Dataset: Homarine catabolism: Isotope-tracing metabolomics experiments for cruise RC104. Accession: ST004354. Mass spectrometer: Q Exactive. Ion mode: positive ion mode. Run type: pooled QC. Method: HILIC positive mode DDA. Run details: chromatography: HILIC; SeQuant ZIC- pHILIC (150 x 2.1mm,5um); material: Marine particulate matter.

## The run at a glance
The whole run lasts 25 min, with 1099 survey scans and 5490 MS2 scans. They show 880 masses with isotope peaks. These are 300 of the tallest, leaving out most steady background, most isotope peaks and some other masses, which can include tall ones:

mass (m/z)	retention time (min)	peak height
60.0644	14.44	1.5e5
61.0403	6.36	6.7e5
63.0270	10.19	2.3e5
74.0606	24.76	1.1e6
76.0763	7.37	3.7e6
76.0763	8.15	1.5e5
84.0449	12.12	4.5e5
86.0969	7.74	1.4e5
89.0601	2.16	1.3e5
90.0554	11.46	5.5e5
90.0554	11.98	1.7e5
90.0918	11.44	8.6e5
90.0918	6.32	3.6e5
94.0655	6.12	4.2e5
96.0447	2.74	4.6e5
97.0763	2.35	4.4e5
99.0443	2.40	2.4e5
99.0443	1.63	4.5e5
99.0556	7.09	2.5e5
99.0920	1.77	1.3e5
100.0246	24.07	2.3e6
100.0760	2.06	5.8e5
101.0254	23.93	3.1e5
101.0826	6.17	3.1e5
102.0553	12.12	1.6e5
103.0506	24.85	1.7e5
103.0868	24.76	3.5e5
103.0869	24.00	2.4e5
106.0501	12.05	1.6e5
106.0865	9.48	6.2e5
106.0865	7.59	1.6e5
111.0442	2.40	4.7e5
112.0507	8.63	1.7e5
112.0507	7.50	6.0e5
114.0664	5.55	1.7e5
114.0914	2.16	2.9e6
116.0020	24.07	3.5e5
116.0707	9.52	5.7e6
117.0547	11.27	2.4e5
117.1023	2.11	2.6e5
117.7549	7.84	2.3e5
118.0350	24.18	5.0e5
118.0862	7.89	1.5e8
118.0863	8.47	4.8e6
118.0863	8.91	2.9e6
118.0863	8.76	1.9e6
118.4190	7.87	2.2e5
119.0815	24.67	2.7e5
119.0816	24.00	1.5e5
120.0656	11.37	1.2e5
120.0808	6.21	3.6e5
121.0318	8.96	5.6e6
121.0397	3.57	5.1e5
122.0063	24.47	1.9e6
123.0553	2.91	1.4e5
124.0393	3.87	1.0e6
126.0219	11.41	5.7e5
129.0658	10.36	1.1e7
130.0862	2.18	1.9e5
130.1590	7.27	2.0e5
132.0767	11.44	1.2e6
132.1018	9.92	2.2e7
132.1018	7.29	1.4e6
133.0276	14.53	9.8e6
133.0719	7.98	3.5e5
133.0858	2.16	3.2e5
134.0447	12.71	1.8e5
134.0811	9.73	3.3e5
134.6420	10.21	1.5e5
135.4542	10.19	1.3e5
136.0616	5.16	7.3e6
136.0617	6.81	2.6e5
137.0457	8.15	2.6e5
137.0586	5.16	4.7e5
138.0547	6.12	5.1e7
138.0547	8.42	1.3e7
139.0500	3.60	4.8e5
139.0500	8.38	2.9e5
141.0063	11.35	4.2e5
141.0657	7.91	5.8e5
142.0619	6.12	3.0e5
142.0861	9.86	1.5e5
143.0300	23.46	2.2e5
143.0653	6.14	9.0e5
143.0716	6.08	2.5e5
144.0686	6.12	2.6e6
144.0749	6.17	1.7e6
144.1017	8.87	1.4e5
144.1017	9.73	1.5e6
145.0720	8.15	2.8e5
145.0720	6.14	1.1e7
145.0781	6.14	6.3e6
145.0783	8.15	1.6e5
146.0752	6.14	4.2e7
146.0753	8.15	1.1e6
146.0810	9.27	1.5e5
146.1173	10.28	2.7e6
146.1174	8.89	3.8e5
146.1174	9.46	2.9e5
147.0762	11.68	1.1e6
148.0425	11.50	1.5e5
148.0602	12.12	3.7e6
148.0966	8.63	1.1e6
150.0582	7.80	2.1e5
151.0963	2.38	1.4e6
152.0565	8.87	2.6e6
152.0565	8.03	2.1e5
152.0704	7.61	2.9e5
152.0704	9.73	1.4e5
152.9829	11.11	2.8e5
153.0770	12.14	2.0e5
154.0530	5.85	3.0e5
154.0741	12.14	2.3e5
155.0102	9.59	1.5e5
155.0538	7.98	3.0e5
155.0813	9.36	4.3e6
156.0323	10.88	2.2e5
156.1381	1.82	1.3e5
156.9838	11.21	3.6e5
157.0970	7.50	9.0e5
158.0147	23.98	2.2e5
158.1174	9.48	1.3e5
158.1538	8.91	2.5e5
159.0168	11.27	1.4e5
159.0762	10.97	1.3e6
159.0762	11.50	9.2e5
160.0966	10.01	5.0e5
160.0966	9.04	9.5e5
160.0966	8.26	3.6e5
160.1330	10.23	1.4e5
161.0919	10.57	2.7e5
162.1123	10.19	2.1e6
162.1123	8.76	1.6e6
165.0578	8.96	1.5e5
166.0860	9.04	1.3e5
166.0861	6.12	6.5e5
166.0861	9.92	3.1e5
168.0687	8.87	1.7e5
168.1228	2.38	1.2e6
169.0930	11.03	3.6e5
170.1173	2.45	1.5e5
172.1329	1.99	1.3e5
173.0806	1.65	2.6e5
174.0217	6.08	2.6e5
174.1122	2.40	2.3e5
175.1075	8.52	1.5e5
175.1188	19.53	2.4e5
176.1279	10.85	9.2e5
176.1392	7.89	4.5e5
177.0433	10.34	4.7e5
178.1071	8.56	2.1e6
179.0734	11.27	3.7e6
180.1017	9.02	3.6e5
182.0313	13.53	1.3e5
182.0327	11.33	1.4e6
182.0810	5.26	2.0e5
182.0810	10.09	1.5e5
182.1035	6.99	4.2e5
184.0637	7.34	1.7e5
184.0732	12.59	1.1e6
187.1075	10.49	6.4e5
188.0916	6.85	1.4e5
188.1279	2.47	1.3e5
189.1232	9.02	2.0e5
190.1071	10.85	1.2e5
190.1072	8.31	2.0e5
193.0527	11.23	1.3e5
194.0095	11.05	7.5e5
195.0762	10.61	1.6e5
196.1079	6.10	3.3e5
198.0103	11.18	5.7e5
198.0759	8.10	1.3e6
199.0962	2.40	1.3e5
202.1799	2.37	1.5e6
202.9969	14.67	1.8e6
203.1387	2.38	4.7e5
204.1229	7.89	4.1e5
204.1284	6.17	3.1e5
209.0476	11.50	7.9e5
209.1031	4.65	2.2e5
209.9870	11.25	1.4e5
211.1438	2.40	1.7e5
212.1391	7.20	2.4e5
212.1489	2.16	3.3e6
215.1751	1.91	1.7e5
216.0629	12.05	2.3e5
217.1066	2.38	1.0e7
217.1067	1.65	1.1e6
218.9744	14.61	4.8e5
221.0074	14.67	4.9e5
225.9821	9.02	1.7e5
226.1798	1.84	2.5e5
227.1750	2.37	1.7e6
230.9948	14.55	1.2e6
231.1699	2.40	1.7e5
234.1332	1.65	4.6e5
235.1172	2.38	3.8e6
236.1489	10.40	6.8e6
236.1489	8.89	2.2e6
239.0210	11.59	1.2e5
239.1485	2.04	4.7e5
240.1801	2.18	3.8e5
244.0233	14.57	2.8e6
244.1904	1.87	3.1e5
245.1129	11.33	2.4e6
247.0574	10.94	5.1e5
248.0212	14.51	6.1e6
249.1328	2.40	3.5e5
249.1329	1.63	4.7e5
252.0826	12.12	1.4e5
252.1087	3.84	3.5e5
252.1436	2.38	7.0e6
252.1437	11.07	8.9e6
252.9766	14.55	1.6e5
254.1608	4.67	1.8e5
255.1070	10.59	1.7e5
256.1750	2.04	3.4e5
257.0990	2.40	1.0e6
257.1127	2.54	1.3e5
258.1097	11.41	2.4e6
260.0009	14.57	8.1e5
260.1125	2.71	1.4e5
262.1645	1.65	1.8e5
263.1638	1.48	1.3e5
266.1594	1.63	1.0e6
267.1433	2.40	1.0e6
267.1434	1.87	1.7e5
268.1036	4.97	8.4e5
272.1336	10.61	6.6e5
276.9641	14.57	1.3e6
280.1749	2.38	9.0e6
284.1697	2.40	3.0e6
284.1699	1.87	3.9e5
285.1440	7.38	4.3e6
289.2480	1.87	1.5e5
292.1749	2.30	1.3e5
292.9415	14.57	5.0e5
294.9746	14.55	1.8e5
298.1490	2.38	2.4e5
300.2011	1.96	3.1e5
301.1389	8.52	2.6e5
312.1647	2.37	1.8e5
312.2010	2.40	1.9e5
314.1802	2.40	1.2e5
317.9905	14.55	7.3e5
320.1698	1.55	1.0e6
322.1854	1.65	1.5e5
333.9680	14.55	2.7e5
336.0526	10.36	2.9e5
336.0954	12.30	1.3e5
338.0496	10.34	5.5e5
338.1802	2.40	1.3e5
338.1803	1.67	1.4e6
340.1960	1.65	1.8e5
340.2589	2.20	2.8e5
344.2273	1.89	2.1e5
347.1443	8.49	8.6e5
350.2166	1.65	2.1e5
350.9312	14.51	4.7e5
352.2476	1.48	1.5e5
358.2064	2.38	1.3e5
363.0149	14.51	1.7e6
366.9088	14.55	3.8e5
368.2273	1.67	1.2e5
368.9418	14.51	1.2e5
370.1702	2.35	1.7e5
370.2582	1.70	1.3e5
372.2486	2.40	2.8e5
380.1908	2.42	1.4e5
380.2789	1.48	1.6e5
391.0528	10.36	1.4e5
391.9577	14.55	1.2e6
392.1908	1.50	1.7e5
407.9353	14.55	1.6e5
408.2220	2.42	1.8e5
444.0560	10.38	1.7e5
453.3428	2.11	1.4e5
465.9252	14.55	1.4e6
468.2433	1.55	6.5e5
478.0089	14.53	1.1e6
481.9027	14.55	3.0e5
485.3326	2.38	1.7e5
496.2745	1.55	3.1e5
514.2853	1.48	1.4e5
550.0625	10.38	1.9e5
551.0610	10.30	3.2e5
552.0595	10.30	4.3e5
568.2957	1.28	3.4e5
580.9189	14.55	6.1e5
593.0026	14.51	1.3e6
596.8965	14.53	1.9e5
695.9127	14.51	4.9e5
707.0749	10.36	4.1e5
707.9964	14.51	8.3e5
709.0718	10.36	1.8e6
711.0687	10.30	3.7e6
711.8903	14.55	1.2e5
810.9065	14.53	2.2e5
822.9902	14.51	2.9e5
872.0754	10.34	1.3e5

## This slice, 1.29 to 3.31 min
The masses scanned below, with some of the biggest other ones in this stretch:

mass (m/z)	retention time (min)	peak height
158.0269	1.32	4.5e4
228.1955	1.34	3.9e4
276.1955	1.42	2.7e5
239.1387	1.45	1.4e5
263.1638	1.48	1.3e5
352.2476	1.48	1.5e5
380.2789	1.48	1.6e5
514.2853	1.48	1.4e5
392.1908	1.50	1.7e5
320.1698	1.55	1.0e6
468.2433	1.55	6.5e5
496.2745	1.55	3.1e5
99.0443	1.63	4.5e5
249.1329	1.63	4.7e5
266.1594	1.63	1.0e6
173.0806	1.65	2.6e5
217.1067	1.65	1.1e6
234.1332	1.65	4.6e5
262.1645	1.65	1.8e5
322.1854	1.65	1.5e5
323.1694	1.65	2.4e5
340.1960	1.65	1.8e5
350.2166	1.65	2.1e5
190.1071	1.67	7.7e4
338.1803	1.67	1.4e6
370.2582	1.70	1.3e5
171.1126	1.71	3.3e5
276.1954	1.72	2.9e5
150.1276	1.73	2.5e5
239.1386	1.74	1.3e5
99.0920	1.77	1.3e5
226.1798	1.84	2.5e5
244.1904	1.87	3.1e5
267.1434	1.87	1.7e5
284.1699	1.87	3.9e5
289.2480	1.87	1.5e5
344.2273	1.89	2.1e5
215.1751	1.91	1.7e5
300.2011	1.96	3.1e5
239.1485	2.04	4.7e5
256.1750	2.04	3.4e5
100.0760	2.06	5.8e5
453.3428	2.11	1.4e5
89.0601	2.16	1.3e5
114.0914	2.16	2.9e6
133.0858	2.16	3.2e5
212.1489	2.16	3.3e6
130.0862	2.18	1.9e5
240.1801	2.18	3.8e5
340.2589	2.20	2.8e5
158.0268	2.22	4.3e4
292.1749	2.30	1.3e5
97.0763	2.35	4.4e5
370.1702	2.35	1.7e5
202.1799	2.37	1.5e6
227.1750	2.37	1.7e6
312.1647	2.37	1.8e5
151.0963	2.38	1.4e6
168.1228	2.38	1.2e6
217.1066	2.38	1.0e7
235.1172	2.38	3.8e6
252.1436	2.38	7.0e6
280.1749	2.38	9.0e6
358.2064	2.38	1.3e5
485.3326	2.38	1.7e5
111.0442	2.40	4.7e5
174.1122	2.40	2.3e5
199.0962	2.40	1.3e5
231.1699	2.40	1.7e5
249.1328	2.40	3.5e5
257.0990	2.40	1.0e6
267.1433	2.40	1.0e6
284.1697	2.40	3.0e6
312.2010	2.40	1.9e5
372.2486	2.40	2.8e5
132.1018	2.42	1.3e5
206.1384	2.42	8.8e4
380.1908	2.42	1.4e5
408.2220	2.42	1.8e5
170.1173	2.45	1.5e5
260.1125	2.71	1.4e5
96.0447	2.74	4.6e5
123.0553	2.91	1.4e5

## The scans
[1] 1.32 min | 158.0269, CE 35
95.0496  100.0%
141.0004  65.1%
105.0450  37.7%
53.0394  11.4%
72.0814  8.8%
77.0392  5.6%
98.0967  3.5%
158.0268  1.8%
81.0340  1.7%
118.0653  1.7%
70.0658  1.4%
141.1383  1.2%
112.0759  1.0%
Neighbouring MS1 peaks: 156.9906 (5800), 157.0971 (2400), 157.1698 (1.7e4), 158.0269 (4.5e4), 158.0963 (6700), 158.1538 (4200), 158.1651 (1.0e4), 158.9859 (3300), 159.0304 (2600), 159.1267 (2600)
Benzenesulfonamide, C6H7NO2S, [M+H]+, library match (level 2). SMILES N=S(=O)(O)c1ccccc1.
Fragment ions: 53.0394 C4H5+ | 77.0392 C6H5+ phenyl | 81.0340 C5H5O+ | 95.0496 C6H7O+ | 141.0004 C6H5O2S+ | 158.0268 C6H8NO2S+ (precursor)

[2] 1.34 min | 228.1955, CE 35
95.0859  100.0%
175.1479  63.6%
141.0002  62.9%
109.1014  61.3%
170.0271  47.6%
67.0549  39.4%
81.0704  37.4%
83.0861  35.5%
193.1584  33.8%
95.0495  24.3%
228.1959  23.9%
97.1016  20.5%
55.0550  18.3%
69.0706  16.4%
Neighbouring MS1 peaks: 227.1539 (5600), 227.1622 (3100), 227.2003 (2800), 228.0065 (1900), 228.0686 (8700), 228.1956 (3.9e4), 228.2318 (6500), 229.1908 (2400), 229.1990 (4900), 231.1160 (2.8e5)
Ion formula C13H26NO2+; adduct and structure open. Confidence 1.00.
Fragment ions: 55.0550 C4H7+ | 67.0549 C5H7+ | 69.0706 C5H9+ | 81.0704 C6H9+ | 83.0861 C6H11+ | 95.0495 C6H7O+ | 95.0859 C7H11+ | 97.1016 C7H13+ | 109.1014 C8H13+ | 175.1479 C13H19+ | 193.1584 C13H21O+ | 228.1959 C13H26NO2+ (precursor)

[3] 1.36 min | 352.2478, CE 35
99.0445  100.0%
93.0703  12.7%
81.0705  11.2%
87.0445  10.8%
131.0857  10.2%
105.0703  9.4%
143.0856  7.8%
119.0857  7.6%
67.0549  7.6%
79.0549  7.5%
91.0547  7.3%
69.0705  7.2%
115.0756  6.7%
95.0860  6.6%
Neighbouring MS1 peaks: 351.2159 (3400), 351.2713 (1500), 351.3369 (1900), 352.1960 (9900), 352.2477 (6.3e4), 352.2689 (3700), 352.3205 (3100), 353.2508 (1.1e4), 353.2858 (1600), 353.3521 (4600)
Ion formula C20H34NO4+; adduct and structure open. Confidence 1.00.
Fragment ions: 67.0549 C5H7+ | 69.0705 C5H9+ | 79.0549 C6H7+ | 81.0705 C6H9+ | 87.0445 C4H7O2+ | 91.0547 C7H7+ | 93.0703 C7H9+ | 95.0860 C7H11+ | 99.0445 C5H7O2+ | 105.0703 C8H9+ | 115.0756 C6H11O2+ | 119.0857 C9H11+ | 131.0857 C10H11+ | 143.0856 C11H11+

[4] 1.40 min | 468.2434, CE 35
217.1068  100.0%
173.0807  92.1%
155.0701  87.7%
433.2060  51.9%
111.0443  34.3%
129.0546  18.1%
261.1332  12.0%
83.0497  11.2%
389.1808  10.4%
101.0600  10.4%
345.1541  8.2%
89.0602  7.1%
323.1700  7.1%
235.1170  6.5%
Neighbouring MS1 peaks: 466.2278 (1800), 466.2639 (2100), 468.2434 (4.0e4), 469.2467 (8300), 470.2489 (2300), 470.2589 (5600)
C20H38NO11+; most likely C20H34O11 as [M+NH4]+. No structure assigned. Confidence 0.96. Class: Carboxylic acids and derivatives.
Fragment ions: 83.0497 C5H7O+ | 89.0602 C4H9O2+ | 101.0600 C5H9O2+ | 111.0443 C6H7O2+ | 129.0546 C6H9O3+ | 155.0701 C8H11O3+ | 173.0807 C8H13O4+ | 217.1068 C10H17O5+ | 261.1332 C12H21O6+ | 323.1700 C14H27O8+ | 389.1808 C18H29O9+
Candidates for C20H34O11 [M+NH4]+, with the chance of each: O=C(O)CCCCC(=O)OCCOCCOCCOCCOC(=O)CCCCC(=O)O (7%) | O=C(CCCCC(=O)OCCOCCOC(=O)CCCCC(=O)OCCO)OCCO (in silico) (5%) | none of these (88%)

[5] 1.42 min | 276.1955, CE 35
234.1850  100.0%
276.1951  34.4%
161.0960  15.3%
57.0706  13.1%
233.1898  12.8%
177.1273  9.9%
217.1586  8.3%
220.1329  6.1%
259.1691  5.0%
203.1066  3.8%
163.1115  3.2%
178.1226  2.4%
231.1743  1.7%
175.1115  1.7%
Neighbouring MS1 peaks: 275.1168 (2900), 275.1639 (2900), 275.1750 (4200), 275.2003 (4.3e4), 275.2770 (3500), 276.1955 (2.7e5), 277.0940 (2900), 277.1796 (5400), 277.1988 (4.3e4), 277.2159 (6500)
Ion formula C17H26NO2+; adduct and structure open. Confidence 0.93.
Fragment ions: 57.0706 C4H9+ | 161.0960 C11H13O+ | 177.1273 C12H17O+ | 217.1586 C15H21O+ | 220.1329 C13H18NO2+ | 233.1898 C16H25O+ | 234.1850 C15H24NO+ | 259.1691 C17H23O2+ | 276.1951 C17H26NO2+ (precursor)
Candidates for C17H25NO2 [M+H]+, with the chance of each: CC(C)(C)c1cc(C2CC(=O)N2)cc(C(C)(C)C)c1O (in silico) (10%) | 3-(3,5-ditert-butyl-2-hydroxyphenyl)prop-2-enamide, CC(C)(C)c1cc(C=CC(N)=O)c(O)c(C(C)(C)C)c1 (3%) | none of these (87%)

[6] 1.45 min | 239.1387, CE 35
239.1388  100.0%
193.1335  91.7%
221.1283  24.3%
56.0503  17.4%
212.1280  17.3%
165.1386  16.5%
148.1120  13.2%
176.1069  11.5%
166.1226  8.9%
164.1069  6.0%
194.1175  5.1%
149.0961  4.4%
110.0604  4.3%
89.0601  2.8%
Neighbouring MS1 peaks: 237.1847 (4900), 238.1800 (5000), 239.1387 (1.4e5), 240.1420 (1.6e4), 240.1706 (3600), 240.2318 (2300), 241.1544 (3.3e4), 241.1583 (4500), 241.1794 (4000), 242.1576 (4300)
Ion formula C12H19N2O3+; adduct and structure open. Confidence 0.98. Class: Carboxylic acids and derivatives.
Fragment ions: 56.0503 C3H6N+ | 110.0604 C6H8NO+ | 148.1120 C10H14N+ | 149.0961 C10H13O+ | 164.1069 C10H14NO+ | 165.1386 C10H17N2+ | 166.1226 C10H16NO+ | 176.1069 C11H14NO+ | 193.1335 C11H17N2O+ | 194.1175 C11H16NO2+ | 212.1280 C11H18NO3+ | 221.1283 C12H17N2O2+ | 239.1388 C12H19N2O3+ (precursor)

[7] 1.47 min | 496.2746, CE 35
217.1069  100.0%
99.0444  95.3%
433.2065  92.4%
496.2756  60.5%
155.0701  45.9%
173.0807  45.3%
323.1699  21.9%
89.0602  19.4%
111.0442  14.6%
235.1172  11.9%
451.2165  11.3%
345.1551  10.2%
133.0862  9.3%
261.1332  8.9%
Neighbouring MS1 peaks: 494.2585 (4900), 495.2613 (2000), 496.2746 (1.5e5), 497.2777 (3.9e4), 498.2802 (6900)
Tentative composition C22H42NO11+. Confidence 0.53.
Fragment ions: 89.0602 C4H9O2+ | 99.0444 C5H7O2+ | 111.0442 C6H7O2+ | 133.0862 C6H13O3+ | 155.0701 C8H11O3+ | 173.0807 C8H13O4+ | 217.1069 C10H17O5+ | 235.1172 C10H19O6+ | 261.1332 C12H21O6+ | 323.1699 C14H27O8+ | 433.2065 C20H33O10+ | 496.2756 C22H42NO11+ (precursor)

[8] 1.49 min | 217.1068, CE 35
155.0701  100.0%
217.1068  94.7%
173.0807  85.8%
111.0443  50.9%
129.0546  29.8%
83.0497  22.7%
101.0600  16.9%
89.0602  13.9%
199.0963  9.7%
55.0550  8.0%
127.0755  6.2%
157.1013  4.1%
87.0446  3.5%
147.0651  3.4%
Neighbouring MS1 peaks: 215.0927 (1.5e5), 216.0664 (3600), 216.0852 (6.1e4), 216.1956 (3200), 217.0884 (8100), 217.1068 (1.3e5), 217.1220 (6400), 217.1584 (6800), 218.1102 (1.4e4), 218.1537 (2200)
Ion formula C10H17O5+; adduct and structure open. Confidence 0.99.
Fragment ions: 55.0550 C4H7+ | 83.0497 C5H7O+ | 89.0602 C4H9O2+ | 101.0600 C5H9O2+ | 111.0443 C6H7O2+ | 127.0755 C7H11O2+ | 129.0546 C6H9O3+ | 155.0701 C8H11O3+ | 173.0807 C8H13O4+ | 199.0963 C10H15O4+ | 217.1068 C10H17O5+ (precursor)

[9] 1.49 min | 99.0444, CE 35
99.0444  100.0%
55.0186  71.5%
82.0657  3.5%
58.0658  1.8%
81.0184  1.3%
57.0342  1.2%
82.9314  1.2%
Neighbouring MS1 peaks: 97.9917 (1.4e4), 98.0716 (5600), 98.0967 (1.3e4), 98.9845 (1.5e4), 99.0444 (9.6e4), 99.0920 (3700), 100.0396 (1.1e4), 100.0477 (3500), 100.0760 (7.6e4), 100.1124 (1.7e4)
Elutes with scan 7, which has this ion among its fragments, so it may be a piece formed before the scan. Going by this scan only: Ion formula C5H7O2+; adduct and structure open. May be an in-source fragment. Confidence 0.97.
Fragment ions: 55.0186 C3H3O+ | 99.0444 C5H7O2+ (precursor)

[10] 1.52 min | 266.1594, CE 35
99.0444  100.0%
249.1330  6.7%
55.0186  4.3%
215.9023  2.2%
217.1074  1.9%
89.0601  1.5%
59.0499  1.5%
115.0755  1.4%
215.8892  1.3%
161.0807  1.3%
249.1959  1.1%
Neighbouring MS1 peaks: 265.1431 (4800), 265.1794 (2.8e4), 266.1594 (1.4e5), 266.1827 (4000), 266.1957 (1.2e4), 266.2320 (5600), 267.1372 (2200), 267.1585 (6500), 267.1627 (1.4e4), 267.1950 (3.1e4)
Ion formula C11H24NO6+; adduct and structure open. Confidence 0.99.
Fragment ions: 55.0186 C3H3O+ | 99.0444 C5H7O2+ | 249.1330 C11H21O6+

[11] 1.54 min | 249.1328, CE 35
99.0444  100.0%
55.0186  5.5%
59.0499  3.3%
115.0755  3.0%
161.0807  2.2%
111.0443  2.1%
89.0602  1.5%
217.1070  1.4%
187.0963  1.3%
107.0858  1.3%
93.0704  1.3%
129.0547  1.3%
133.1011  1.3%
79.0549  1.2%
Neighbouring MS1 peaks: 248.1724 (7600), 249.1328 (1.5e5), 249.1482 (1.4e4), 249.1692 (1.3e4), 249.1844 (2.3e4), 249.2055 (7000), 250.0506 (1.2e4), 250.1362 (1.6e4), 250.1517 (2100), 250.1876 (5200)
Ion formula C11H21O6+; adduct and structure open. Confidence 0.99.
Fragment ions: 55.0186 C3H3O+ | 99.0444 C5H7O2+
Candidates for C11H20O6 [M+H]+, with the chance of each: 2-[2-[2-(2-hydroxyethoxy)ethoxy]ethoxy]ethyl prop-2-enoate, C=CC(=O)OCCOCCOCCOCCO (23%) | O=C1CCOCCOCCOCCOCCO1 (in silico) (4%) | none of these (73%)

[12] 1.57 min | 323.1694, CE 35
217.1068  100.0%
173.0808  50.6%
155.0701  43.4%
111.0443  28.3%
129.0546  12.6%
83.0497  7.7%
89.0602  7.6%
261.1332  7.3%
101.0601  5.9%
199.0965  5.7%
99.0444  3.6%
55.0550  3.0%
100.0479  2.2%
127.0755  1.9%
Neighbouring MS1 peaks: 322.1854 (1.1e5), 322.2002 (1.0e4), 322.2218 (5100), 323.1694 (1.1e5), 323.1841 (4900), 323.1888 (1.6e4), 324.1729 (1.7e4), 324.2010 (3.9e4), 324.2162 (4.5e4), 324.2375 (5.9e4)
Ion formula C14H27O8+; adduct and structure open. Confidence 0.98.
Fragment ions: 83.0497 C5H7O+ | 89.0602 C4H9O2+ | 101.0601 C5H9O2+ | 111.0443 C6H7O2+ | 129.0546 C6H9O3+ | 155.0701 C8H11O3+ | 173.0808 C8H13O4+ | 217.1068 C10H17O5+ | 261.1332 C12H21O6+

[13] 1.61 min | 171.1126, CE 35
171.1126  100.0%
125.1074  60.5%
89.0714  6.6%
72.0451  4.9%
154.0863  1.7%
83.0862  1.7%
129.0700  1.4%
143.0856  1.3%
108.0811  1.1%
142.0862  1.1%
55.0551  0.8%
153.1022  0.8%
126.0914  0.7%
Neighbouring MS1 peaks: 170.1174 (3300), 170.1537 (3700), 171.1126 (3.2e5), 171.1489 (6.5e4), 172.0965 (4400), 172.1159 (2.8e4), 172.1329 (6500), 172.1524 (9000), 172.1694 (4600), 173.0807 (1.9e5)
C8H15N2O2+; most likely C8H14N2O2 as [M+H]+. No structure assigned. Confidence 0.85.
Fragment ions: 72.0451 C3H6NO+ | 89.0714 C3H9N2O+ | 125.1074 C7H13N2+ | 171.1126 C8H15N2O2+ (precursor)

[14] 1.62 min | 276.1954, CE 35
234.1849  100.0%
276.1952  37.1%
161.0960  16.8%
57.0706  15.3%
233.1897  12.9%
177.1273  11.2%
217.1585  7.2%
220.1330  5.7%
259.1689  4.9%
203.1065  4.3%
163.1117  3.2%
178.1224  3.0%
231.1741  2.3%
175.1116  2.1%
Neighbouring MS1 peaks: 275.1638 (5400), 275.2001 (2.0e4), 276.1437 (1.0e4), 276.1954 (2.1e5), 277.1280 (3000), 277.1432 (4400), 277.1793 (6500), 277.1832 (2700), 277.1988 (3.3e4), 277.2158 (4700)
Ion formula C17H26NO2+; adduct and structure open. Confidence 0.93.
Fragment ions: 57.0706 C4H9+ | 161.0960 C11H13O+ | 177.1273 C12H17O+ | 203.1065 C13H15O2+ | 217.1585 C15H21O+ | 220.1330 C13H18NO2+ | 233.1897 C16H25O+ | 234.1849 C15H24NO+ | 259.1689 C17H23O2+ | 276.1952 C17H26NO2+ (precursor)
Candidates for C17H25NO2 [M+H]+, with the chance of each: CC(C)(C)c1cc(C2CC(=O)N2)cc(C(C)(C)C)c1O (in silico) (10%) | 3-(3,5-ditert-butyl-2-hydroxyphenyl)prop-2-enamide, CC(C)(C)c1cc(C=CC(N)=O)c(O)c(C(C)(C)C)c1 (3%) | none of these (87%)

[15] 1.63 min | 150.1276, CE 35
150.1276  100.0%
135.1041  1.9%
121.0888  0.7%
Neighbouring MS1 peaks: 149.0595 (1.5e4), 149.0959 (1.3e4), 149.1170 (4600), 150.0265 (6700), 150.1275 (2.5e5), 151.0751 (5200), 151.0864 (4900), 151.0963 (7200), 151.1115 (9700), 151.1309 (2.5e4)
Ion formula C10H16N+; adduct and structure open. Confidence 1.00.
Fragment ions: 121.0888 C8H11N+• | 135.1041 C9H13N+• | 150.1276 C10H16N+ (precursor)

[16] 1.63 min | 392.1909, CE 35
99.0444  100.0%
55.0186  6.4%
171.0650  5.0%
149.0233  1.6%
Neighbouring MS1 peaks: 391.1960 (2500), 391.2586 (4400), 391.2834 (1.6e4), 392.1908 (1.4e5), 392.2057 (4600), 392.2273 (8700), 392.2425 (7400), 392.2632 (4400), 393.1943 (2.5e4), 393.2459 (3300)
C17H30NO9+; most likely C17H26O9 as [M+NH4]+. No structure assigned. Confidence 0.95. Class: Carboxylic acids and derivatives.
Fragment ions: 55.0186 C3H3O+ | 99.0444 C5H7O2+ | 171.0650 C8H11O4+
Candidates for C17H26O9 [M+NH4]+, with the chance of each: C=CC(=O)OCCOCCOCCOCCOC(=O)CCOC(=O)C=C (in silico) (17%) | none of these (83%)

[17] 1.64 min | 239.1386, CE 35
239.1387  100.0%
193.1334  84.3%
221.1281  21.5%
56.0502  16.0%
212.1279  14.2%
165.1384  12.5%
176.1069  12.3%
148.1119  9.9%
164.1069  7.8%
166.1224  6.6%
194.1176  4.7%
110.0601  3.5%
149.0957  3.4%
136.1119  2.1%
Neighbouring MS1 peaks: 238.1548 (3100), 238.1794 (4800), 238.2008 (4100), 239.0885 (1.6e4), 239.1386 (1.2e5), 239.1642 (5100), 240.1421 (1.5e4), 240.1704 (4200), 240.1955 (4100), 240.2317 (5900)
Ion formula C12H19N2O3+; adduct and structure open. Confidence 0.98. Class: Carboxylic acids and derivatives.
Fragment ions: 56.0502 C3H6N+ | 110.0601 C6H8NO+ | 148.1119 C10H14N+ | 149.0957 C10H13O+ | 164.1069 C10H14NO+ | 165.1384 C10H17N2+ | 166.1224 C10H16NO+ | 176.1069 C11H14NO+ | 193.1334 C11H17N2O+ | 194.1176 C11H16NO2+ | 212.1279 C11H18NO3+ | 221.1281 C12H17N2O2+ | 239.1387 C12H19N2O3+ (precursor)

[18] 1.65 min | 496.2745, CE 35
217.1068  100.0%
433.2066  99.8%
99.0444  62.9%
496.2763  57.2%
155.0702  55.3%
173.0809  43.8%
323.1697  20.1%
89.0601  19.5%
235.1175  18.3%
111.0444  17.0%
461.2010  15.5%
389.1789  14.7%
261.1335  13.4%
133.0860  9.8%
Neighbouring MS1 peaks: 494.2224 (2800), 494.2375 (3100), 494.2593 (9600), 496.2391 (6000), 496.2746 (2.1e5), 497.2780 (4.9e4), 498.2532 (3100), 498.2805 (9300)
Tentative composition C22H42NO11+. Confidence 0.53.
Fragment ions: 89.0601 C4H9O2+ | 99.0444 C5H7O2+ | 111.0444 C6H7O2+ | 133.0860 C6H13O3+ | 155.0702 C8H11O3+ | 173.0809 C8H13O4+ | 217.1068 C10H17O5+ | 235.1175 C10H19O6+ | 261.1335 C12H21O6+ | 323.1697 C14H27O8+ | 433.2066 C20H33O10+ | 496.2763 C22H42NO11+ (precursor)

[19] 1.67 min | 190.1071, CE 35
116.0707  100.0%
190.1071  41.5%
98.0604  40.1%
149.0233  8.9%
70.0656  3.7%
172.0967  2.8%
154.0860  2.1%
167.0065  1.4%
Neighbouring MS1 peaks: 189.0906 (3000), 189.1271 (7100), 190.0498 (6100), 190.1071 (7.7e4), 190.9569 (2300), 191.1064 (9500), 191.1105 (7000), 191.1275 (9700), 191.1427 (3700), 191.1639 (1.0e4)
Ion formula C8H16NO4+; adduct and structure open. Confidence 1.00. Class: Carboxylic acids and derivatives.
Fragment ions: 98.0604 C5H8NO+ | 116.0707 C5H10NO2+ | 190.1071 C8H16NO4+ (precursor)

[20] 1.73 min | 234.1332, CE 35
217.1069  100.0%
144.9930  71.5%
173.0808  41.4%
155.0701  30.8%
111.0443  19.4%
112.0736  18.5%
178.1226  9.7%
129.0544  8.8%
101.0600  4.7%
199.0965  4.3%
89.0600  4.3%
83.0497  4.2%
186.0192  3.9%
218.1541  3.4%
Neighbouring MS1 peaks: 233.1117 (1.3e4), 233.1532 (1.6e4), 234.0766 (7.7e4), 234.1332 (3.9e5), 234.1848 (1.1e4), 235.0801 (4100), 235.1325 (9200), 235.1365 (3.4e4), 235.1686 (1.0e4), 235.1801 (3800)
[M+NH4]+ of C10H16O5, probably Lactone G (AA-DEG), O=C1CCCCC(=O)OCCOCCO1. Confidence 0.77.
Fragment ions: 83.0497 C5H7O+ | 89.0600 C4H9O2+ | 101.0600 C5H9O2+ | 111.0443 C6H7O2+ | 129.0544 C6H9O3+ | 155.0701 C8H11O3+ | 173.0808 C8H13O4+ | 199.0965 C10H15O4+ | 217.1069 C10H17O5+
Candidates for C10H16O5 [M+NH4]+, with the chance of each: Lactone G (AA-DEG), O=C1CCCCC(=O)OCCOCCO1 (77%) | 9,10-dimethyl-1,4,7-trioxacycloundecane-8,11-dione, CC1C(=O)OCCOCCOC(=O)C1C (3%) | none of these (20%)

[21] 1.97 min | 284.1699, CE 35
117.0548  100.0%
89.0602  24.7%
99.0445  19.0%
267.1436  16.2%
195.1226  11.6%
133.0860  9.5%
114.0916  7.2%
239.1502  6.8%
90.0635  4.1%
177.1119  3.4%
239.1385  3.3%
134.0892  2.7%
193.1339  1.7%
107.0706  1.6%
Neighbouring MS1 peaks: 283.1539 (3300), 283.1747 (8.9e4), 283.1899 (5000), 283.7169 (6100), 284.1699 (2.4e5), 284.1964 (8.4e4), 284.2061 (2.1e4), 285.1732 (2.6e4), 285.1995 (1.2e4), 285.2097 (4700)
Ion formula C11H26NO7+; adduct and structure open. Confidence 1.00.
Fragment ions: 89.0602 C4H9O2+ | 99.0445 C5H7O2+ | 117.0548 C5H9O3+ | 133.0860 C6H13O3+ | 195.1226 C8H19O5+ | 239.1502 C10H23O6+ | 267.1436 C11H23O7+

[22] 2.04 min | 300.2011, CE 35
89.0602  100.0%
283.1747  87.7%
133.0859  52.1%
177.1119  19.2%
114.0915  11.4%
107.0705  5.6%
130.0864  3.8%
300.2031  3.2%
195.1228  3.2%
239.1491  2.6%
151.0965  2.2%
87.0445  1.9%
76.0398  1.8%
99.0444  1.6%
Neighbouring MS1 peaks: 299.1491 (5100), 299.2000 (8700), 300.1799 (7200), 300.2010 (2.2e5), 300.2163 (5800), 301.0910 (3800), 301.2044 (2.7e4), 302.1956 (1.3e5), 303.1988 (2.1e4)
Hexaethylene glycol, OCCOCCOCCOCCOCCOCCO; C12H26O7, [M+NH4]+. No standard was run. Confidence 0.94.
Fragment ions: 89.0602 C4H9O2+ from *CCOCCO | 107.0705 C4H11O3+ from *OCCOCCO | 133.0859 C6H13O3+ from *CCOCCOCCO | 300.2031 C12H30NO7+ (precursor)
Candidates for C12H26O7 [M+NH4]+, with the chance of each: Hexaethylene glycol, OCCOCCOCCOCCOCCOCCO (94%) | none of these (6%)

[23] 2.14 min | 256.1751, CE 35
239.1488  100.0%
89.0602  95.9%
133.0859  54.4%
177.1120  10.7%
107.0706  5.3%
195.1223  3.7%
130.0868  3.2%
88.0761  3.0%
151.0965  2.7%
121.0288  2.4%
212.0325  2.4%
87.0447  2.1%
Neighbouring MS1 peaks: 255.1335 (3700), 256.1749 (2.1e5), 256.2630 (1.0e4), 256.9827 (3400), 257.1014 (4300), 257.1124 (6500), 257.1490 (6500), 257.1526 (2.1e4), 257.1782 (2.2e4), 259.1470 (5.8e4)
pentaethylene glycol, OCCOCCOCCOCCOCCO; C10H22O6, [M+NH4]+. No standard was run. Confidence 0.91. Class: Organooxygen compounds.
Fragment ions: 89.0602 C4H9O2+ from *CCOCCO | 107.0706 C4H11O3+ from *OCCOCCO | 133.0859 C6H13O3+ from *CCOCCOCCO | 177.1120 C8H17O4+ from *CCOCCOCCOCCO | 239.1488 C10H23O6+
Candidates for C10H22O6 [M+NH4]+, with the chance of each: pentaethylene glycol, OCCOCCOCCOCCOCCO (91%) | none of these (9%)

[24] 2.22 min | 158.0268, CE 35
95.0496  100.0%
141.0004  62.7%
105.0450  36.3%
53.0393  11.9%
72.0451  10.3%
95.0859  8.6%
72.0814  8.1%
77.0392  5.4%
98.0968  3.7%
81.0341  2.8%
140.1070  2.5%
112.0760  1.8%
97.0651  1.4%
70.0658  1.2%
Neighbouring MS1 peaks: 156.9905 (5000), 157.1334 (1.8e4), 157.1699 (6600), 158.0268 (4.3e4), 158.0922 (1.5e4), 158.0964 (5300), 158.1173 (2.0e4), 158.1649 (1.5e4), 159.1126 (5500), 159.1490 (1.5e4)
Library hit: Benzenesulfonamide; C6H7NO2S; [M+H]+; N=S(=O)(O)c1ccccc1.
Fragment ions: 53.0393 C4H5+ | 77.0392 C6H5+ phenyl | 81.0341 C5H5O+ | 95.0496 C6H7O+ | 141.0004 C6H5O2S+

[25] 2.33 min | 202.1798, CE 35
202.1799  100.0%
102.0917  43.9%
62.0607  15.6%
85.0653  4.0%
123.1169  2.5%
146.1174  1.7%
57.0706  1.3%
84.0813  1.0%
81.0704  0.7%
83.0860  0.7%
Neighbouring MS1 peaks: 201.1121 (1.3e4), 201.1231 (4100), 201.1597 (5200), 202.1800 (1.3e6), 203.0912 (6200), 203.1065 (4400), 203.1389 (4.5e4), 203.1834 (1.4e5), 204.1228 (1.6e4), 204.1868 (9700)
C11H23NO2, seen as [M+H]+. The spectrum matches 4-Hydroxy-1-(2-hydroxyethyl)-2,2,6,6-tetramethylpiperidine, CC1(C)CC(O)CC(C)(C)N1CCO (MSI level 2).
Fragment ions: 62.0607 C2H8NO+ | 81.0704 C6H9+ | 83.0860 C6H11+ | 84.0813 C5H10N+ tetrahydropyridinium (piperidine type) | 85.0653 C5H9O+ | 102.0917 C5H12NO+ | 123.1169 C9H15+ | 146.1174 C7H16NO2+ | 202.1799 C11H24NO2+ (precursor)

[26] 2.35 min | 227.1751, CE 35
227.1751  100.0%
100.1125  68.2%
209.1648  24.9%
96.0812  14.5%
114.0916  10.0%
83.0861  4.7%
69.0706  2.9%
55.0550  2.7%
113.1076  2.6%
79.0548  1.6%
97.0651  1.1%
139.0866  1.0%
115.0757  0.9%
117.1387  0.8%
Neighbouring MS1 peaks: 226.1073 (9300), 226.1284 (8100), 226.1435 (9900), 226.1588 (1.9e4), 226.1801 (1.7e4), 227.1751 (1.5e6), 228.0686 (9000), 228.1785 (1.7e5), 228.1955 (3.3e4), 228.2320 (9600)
Ion formula C12H23N2O2+; adduct and structure open. Confidence 0.99.
Fragment ions: 69.0706 C5H9+ | 83.0861 C6H11+ | 96.0812 C6H10N+ | 100.1125 C6H14N+ | 114.0916 C6H12NO+ | 209.1648 C12H21N2O+ | 227.1751 C12H23N2O2+ (precursor)

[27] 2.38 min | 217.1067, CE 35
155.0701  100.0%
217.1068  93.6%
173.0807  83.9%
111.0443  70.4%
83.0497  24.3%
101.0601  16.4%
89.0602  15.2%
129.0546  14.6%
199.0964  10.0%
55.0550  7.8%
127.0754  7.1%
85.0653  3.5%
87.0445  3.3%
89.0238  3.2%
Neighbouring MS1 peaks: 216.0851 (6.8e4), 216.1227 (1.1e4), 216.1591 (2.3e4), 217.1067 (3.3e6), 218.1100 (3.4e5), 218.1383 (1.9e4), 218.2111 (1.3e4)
Ion formula C10H17O5+; adduct and structure open. Confidence 0.99.
Fragment ions: 55.0550 C4H7+ | 83.0497 C5H7O+ | 89.0602 C4H9O2+ | 101.0601 C5H9O2+ | 111.0443 C6H7O2+ | 127.0754 C7H11O2+ | 129.0546 C6H9O3+ | 155.0701 C8H11O3+ | 173.0807 C8H13O4+ | 199.0964 C10H15O4+ | 217.1068 C10H17O5+ (precursor)

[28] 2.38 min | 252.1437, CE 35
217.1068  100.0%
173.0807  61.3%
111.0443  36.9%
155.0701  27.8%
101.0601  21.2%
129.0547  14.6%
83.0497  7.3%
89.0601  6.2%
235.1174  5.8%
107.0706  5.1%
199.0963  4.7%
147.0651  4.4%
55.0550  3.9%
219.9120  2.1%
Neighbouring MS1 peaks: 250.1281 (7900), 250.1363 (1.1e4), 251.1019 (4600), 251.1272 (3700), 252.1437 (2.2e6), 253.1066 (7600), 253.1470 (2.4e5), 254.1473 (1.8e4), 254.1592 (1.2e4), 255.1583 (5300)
Ion formula C10H22NO6+; adduct and structure open. Confidence 1.00.
Fragment ions: 83.0497 C5H7O+ | 89.0601 C4H9O2+ | 101.0601 C5H9O2+ | 107.0706 C4H11O3+ | 111.0443 C6H7O2+ | 129.0547 C6H9O3+ | 147.0651 C6H11O4+ | 155.0701 C8H11O3+ | 173.0807 C8H13O4+ | 199.0963 C10H15O4+ | 217.1068 C10H17O5+ | 235.1174 C10H19O6+

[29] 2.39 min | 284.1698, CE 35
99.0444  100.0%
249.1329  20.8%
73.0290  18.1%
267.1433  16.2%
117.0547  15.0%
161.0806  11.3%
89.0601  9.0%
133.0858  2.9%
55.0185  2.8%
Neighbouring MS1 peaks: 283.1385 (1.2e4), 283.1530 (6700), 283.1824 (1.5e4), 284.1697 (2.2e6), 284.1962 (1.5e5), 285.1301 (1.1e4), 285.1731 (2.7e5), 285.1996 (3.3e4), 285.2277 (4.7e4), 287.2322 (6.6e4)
C11H26NO7+; most likely C11H22O7 as [M+NH4]+. No structure assigned. Confidence 1.00.
Fragment ions: 73.0290 C3H5O2+ | 89.0601 C4H9O2+ | 99.0444 C5H7O2+ | 117.0547 C5H9O3+ | 249.1329 C11H21O6+
Candidates for C11H22O7 [M+NH4]+, with the chance of each: O=C(O)CCOCCOCCOCCOCCO (in silico) (10%) | O=C(CCOCCOCCOCCO)OCCO (in silico) (5%) | none of these (85%)

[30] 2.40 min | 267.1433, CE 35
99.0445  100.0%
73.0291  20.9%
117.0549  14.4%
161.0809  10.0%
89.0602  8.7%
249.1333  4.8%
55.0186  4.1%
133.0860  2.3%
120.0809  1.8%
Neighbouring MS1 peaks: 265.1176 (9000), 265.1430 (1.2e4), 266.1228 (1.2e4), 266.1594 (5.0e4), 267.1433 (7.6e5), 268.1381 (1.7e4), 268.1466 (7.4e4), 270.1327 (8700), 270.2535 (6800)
Elutes with scan 29, and together they fit one molecule, C11H22O7, as [M+NH4]+ there and [M+H]+ here. The ion is then C11H23O7+.
Fragment ions: 55.0186 C3H3O+ | 73.0291 C3H5O2+ | 89.0602 C4H9O2+ | 99.0445 C5H7O2+ | 117.0549 C5H9O3+ | 161.0809 C7H13O4+ | 249.1333 C11H21O6+

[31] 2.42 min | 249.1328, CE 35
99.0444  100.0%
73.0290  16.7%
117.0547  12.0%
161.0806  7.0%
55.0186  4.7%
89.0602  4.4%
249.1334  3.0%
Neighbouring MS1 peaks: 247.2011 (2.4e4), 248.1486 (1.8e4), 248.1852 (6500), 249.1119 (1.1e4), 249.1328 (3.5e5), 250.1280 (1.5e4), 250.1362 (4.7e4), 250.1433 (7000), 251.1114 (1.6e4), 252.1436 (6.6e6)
Comes out with scan 29, and the two masses fit one molecule, C11H22O7, as [M+NH4]+ there and [M+H-H2O]+ here. That would make the ion C11H21O6+.
Fragment ions: 55.0186 C3H3O+ | 73.0290 C3H5O2+ | 89.0602 C4H9O2+ | 99.0444 C5H7O2+ | 117.0547 C5H9O3+ | 161.0806 C7H13O4+ | 249.1334 C11H21O6+ (precursor)

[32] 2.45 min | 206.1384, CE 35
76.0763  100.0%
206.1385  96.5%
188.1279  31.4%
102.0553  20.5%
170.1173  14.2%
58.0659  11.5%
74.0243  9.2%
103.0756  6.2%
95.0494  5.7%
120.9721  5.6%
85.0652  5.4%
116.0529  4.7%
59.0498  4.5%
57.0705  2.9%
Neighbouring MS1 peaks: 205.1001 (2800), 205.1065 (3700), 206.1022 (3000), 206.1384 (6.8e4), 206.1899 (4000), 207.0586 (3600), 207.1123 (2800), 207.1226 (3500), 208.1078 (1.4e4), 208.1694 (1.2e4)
Dexpanthenol, C9H19NO4, [M+H]+, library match (level 2). SMILES CC(C)(CO)C(O)C(=O)NCCCO. (Lipids and lipid-like molecules / Fatty Acyls).
Fragment ions: 57.0705 C4H9+ | 58.0659 C3H8N+ | 59.0498 C3H7O+ | 74.0243 C2H4NO2+ | 76.0763 C3H10NO+ | 85.0652 C5H9O+ | 95.0494 C6H7O+ | 102.0553 C4H8NO2+ from *C(=O)NCCCO | 103.0756 C5H11O2+ from *C(O)C(C)(C)CO | 170.1173 C9H16NO2+ | 188.1279 C9H18NO3+ | 206.1385 C9H20NO4+ (precursor)

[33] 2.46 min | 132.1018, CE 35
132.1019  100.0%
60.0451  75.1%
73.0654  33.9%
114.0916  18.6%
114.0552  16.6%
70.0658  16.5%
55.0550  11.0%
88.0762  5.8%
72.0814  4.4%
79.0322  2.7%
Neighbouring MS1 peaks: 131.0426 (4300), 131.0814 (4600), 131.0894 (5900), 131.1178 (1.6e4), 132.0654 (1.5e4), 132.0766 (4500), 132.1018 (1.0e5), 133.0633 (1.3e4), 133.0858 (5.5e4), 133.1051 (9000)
C6H14NO2+; most likely C6H13NO2 as [M+H]+. No structure assigned. Confidence 0.91.
Fragment ions: 55.0550 C4H7+ | 60.0451 C2H6NO+ | 70.0658 C4H8N+ | 72.0814 C4H10N+ | 73.0654 C4H9O+ | 88.0762 C4H10NO+ | 114.0916 C6H12NO+ | 132.1019 C6H14NO2+ (precursor)

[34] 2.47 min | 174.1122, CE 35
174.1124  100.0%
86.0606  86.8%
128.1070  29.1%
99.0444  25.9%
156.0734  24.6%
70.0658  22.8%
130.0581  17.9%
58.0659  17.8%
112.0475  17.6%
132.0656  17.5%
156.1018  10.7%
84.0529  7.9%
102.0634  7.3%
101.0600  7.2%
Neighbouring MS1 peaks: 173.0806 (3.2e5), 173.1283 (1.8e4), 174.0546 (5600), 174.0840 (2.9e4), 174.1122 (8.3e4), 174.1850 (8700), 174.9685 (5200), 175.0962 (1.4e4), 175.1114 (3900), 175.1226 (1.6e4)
Ion formula C8H16NO3+; adduct and structure open. Confidence 0.99.
Fragment ions: 58.0659 C3H8N+ | 70.0658 C4H8N+ | 86.0606 C4H8NO+ | 99.0444 C5H7O2+ | 101.0600 C5H9O2+ | 128.1070 C7H14NO+ | 132.0656 C5H10NO3+ | 156.1018 C8H14NO2+ | 174.1124 C8H16NO3+ (precursor)

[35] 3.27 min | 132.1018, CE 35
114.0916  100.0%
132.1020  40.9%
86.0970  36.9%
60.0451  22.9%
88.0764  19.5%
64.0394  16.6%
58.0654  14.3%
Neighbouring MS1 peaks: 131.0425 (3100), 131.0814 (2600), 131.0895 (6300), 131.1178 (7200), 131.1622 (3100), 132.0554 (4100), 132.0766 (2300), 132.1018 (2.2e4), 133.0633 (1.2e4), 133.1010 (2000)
Ion formula C6H14NO2+; adduct and structure open. Confidence 1.00.
Fragment ions: 58.0654 C3H8N+ | 60.0451 C2H6NO+ | 64.0394 CH6NO2+ | 86.0970 C5H12N+ | 88.0764 C4H10NO+ | 114.0916 C6H12NO+ | 132.1020 C6H14NO2+ (precursor)

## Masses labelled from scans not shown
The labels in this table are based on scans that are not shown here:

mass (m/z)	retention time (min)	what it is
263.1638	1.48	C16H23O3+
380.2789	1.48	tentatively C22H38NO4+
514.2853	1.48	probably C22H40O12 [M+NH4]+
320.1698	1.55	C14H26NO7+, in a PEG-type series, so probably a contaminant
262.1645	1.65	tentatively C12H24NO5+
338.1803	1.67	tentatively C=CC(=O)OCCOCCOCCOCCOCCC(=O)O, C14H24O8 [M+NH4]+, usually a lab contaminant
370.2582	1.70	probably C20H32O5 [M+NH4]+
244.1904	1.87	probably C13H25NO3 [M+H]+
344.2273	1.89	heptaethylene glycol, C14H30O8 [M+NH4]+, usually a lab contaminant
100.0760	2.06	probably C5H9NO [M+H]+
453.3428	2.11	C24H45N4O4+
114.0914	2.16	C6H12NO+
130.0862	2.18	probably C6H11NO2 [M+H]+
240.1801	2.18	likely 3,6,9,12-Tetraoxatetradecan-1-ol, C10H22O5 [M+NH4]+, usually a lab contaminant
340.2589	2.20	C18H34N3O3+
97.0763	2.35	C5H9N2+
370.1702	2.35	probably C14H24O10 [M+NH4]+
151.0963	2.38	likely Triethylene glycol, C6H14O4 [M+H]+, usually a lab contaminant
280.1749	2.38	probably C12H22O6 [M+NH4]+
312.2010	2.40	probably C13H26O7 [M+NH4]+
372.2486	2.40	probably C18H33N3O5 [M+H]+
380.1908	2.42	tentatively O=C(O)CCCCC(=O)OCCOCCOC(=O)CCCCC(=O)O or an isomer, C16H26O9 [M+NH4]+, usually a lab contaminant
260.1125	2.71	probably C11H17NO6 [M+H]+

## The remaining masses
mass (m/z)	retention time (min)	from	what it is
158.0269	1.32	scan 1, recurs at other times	putatively Benzenesulfonamide, C6H7NO2S [M+H]+ (perhaps background, or a peak's tail)
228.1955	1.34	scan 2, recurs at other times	C13H26NO2+ (perhaps background, or a peak's tail)
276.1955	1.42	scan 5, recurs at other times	C17H26NO2+ (perhaps background, or a peak's tail)
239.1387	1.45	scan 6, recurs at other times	C12H19N2O3+ (perhaps background, or a peak's tail)
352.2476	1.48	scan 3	C20H34NO4+
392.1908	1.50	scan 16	probably C17H26O9 [M+NH4]+
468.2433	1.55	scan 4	probably C20H34O11 [M+NH4]+
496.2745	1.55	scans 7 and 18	tentatively C22H42NO11+, in a PEG-type series, so probably a contaminant
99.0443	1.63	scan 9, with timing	C5H7O2+, probably an in-source fragment of the molecule that gives 266.1594 (C11H24NO6+)
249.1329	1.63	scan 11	C11H21O6+
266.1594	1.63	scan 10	C11H24NO6+
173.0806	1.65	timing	probably an in-source fragment of the molecule that gives 234.1332 (likely Lactone G (AA-DEG)), usually a lab contaminant
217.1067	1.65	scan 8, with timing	probably [M+H]+ of the molecule that gives 234.1332 (likely Lactone G (AA-DEG)), usually a lab contaminant
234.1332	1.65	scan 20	likely Lactone G (AA-DEG), C10H16O5 [M+NH4]+, usually a lab contaminant
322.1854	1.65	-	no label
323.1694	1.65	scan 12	C14H27O8+
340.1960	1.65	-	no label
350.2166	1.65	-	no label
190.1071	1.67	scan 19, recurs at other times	C8H16NO4+ (perhaps background, or a peak's tail)
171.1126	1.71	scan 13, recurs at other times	probably C8H14N2O2 [M+H]+ (perhaps background, or a peak's tail)
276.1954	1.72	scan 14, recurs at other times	C17H26NO2+ (perhaps background, or a peak's tail)
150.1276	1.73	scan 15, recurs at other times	C10H16N+ (perhaps background, or a peak's tail)
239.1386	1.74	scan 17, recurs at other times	C12H19N2O3+ (perhaps background, or a peak's tail)
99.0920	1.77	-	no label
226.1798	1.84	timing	probably [M+H-H2O]+ of the molecule that gives 244.1904 (C13H25NO3)
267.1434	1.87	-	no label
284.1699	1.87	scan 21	C11H26NO7+, in a PEG-type series, so probably a contaminant
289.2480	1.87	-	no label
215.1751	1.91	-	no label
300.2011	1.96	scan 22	Hexaethylene glycol, C12H26O7 [M+NH4]+, usually a lab contaminant
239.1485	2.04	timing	probably [M+H]+ of the molecule that gives 256.1750 (pentaethylene glycol), usually a lab contaminant
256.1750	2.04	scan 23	pentaethylene glycol, C10H22O6 [M+NH4]+, usually a lab contaminant
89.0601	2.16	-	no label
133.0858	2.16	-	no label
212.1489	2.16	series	probably an ethoxylated polymer, in a series with steps of C2H4O
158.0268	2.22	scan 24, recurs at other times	putatively Benzenesulfonamide, C6H7NO2S [M+H]+ (perhaps background, or a peak's tail)
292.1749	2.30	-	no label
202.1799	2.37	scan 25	putatively 4-Hydroxy-1-(2-hydroxyethyl)-2,2,6,6-tetramethylpiperidine, C11H23NO2 [M+H]+, usually a lab contaminant
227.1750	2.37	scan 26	C12H23N2O2+
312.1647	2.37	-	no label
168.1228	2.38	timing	probably [M+NH4]+ of the molecule that gives 151.0963 (likely Triethylene glycol), usually a lab contaminant
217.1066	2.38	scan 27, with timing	probably [M+H-H2O]+ of the molecule that gives 252.1436 (C10H18O6)
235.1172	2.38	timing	probably [M+H]+ of the molecule that gives 252.1436 (C10H18O6)
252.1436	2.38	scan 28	C10H22NO6+, which with 235.1172, 257.0990, 217.1066, 199.0962 and 111.0442 fits [M+NH4]+ of C10H18O6
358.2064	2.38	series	probably an ethoxylated polymer, in a series with steps of C2H4O
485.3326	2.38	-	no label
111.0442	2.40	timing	probably an in-source fragment of the molecule that gives 252.1436 (C10H18O6)
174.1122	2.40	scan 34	C8H16NO3+
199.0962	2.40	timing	probably [M+H-2H2O]+ of the molecule that gives 252.1436 (C10H18O6)
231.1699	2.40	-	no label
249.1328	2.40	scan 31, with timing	probably [M+H-H2O]+ of the molecule that gives 284.1697 (C11H22O7), in a PEG-type series, so probably a contaminant
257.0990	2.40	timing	probably [M+Na]+ of the molecule that gives 252.1436 (C10H18O6)
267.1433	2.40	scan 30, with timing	probably [M+H]+ of the molecule that gives 284.1697 (C11H22O7), in a PEG-type series, so probably a contaminant
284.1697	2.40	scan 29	probably C11H22O7 [M+NH4]+, in a PEG-type series, so probably a contaminant
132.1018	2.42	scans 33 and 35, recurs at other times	probably C6H13NO2 [M+H]+ (perhaps background, or a peak's tail)
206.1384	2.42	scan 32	putatively Dexpanthenol, C9H19NO4 [M+H]+
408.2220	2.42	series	probably an ethoxylated polymer, in a series with steps of C2H4O
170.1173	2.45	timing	probably [M+H-2H2O]+ of the molecule that gives 206.1384 (putatively Dexpanthenol)
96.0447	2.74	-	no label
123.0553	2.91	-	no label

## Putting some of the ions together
- At 1.65 min, 3 masses probably come from one molecule, likely Lactone G (AA-DEG) (C10H16O5), usually a lab contaminant: 234.1332 [M+NH4]+, 217.1067 [M+H]+ and 173.0806 fragment.
- At 1.87 min, 2 masses probably come from one molecule, C13H25NO3: 244.1904 [M+H]+ and 226.1798 [M+H-H2O]+.
- At 2.04 min, 2 masses probably come from one molecule, pentaethylene glycol (C10H22O6), usually a lab contaminant: 256.1750 [M+NH4]+ and 239.1485 [M+H]+.
- At 2.38 min, 2 masses probably come from one molecule, likely Triethylene glycol (C6H14O4), usually a lab contaminant: 151.0963 [M+H]+ and 168.1228 [M+NH4]+.
- At 2.38 min, 6 masses probably come from one molecule, C10H18O6: 252.1436 [M+NH4]+, 235.1172 [M+H]+, 257.0990 [M+Na]+, 217.1066 [M+H-H2O]+, 199.0962 [M+H-2H2O]+ and 111.0442 fragment.
- At 2.40 min, 3 masses probably come from one molecule, C11H22O7, in a PEG-type series, so probably a contaminant: 284.1697 [M+NH4]+, 267.1433 [M+H]+ and 249.1328 [M+H-H2O]+.
- At 2.42 min, 2 masses probably come from one molecule, putatively Dexpanthenol (C9H19NO4): 206.1384 [M+H]+ and 170.1173 [M+H-2H2O]+.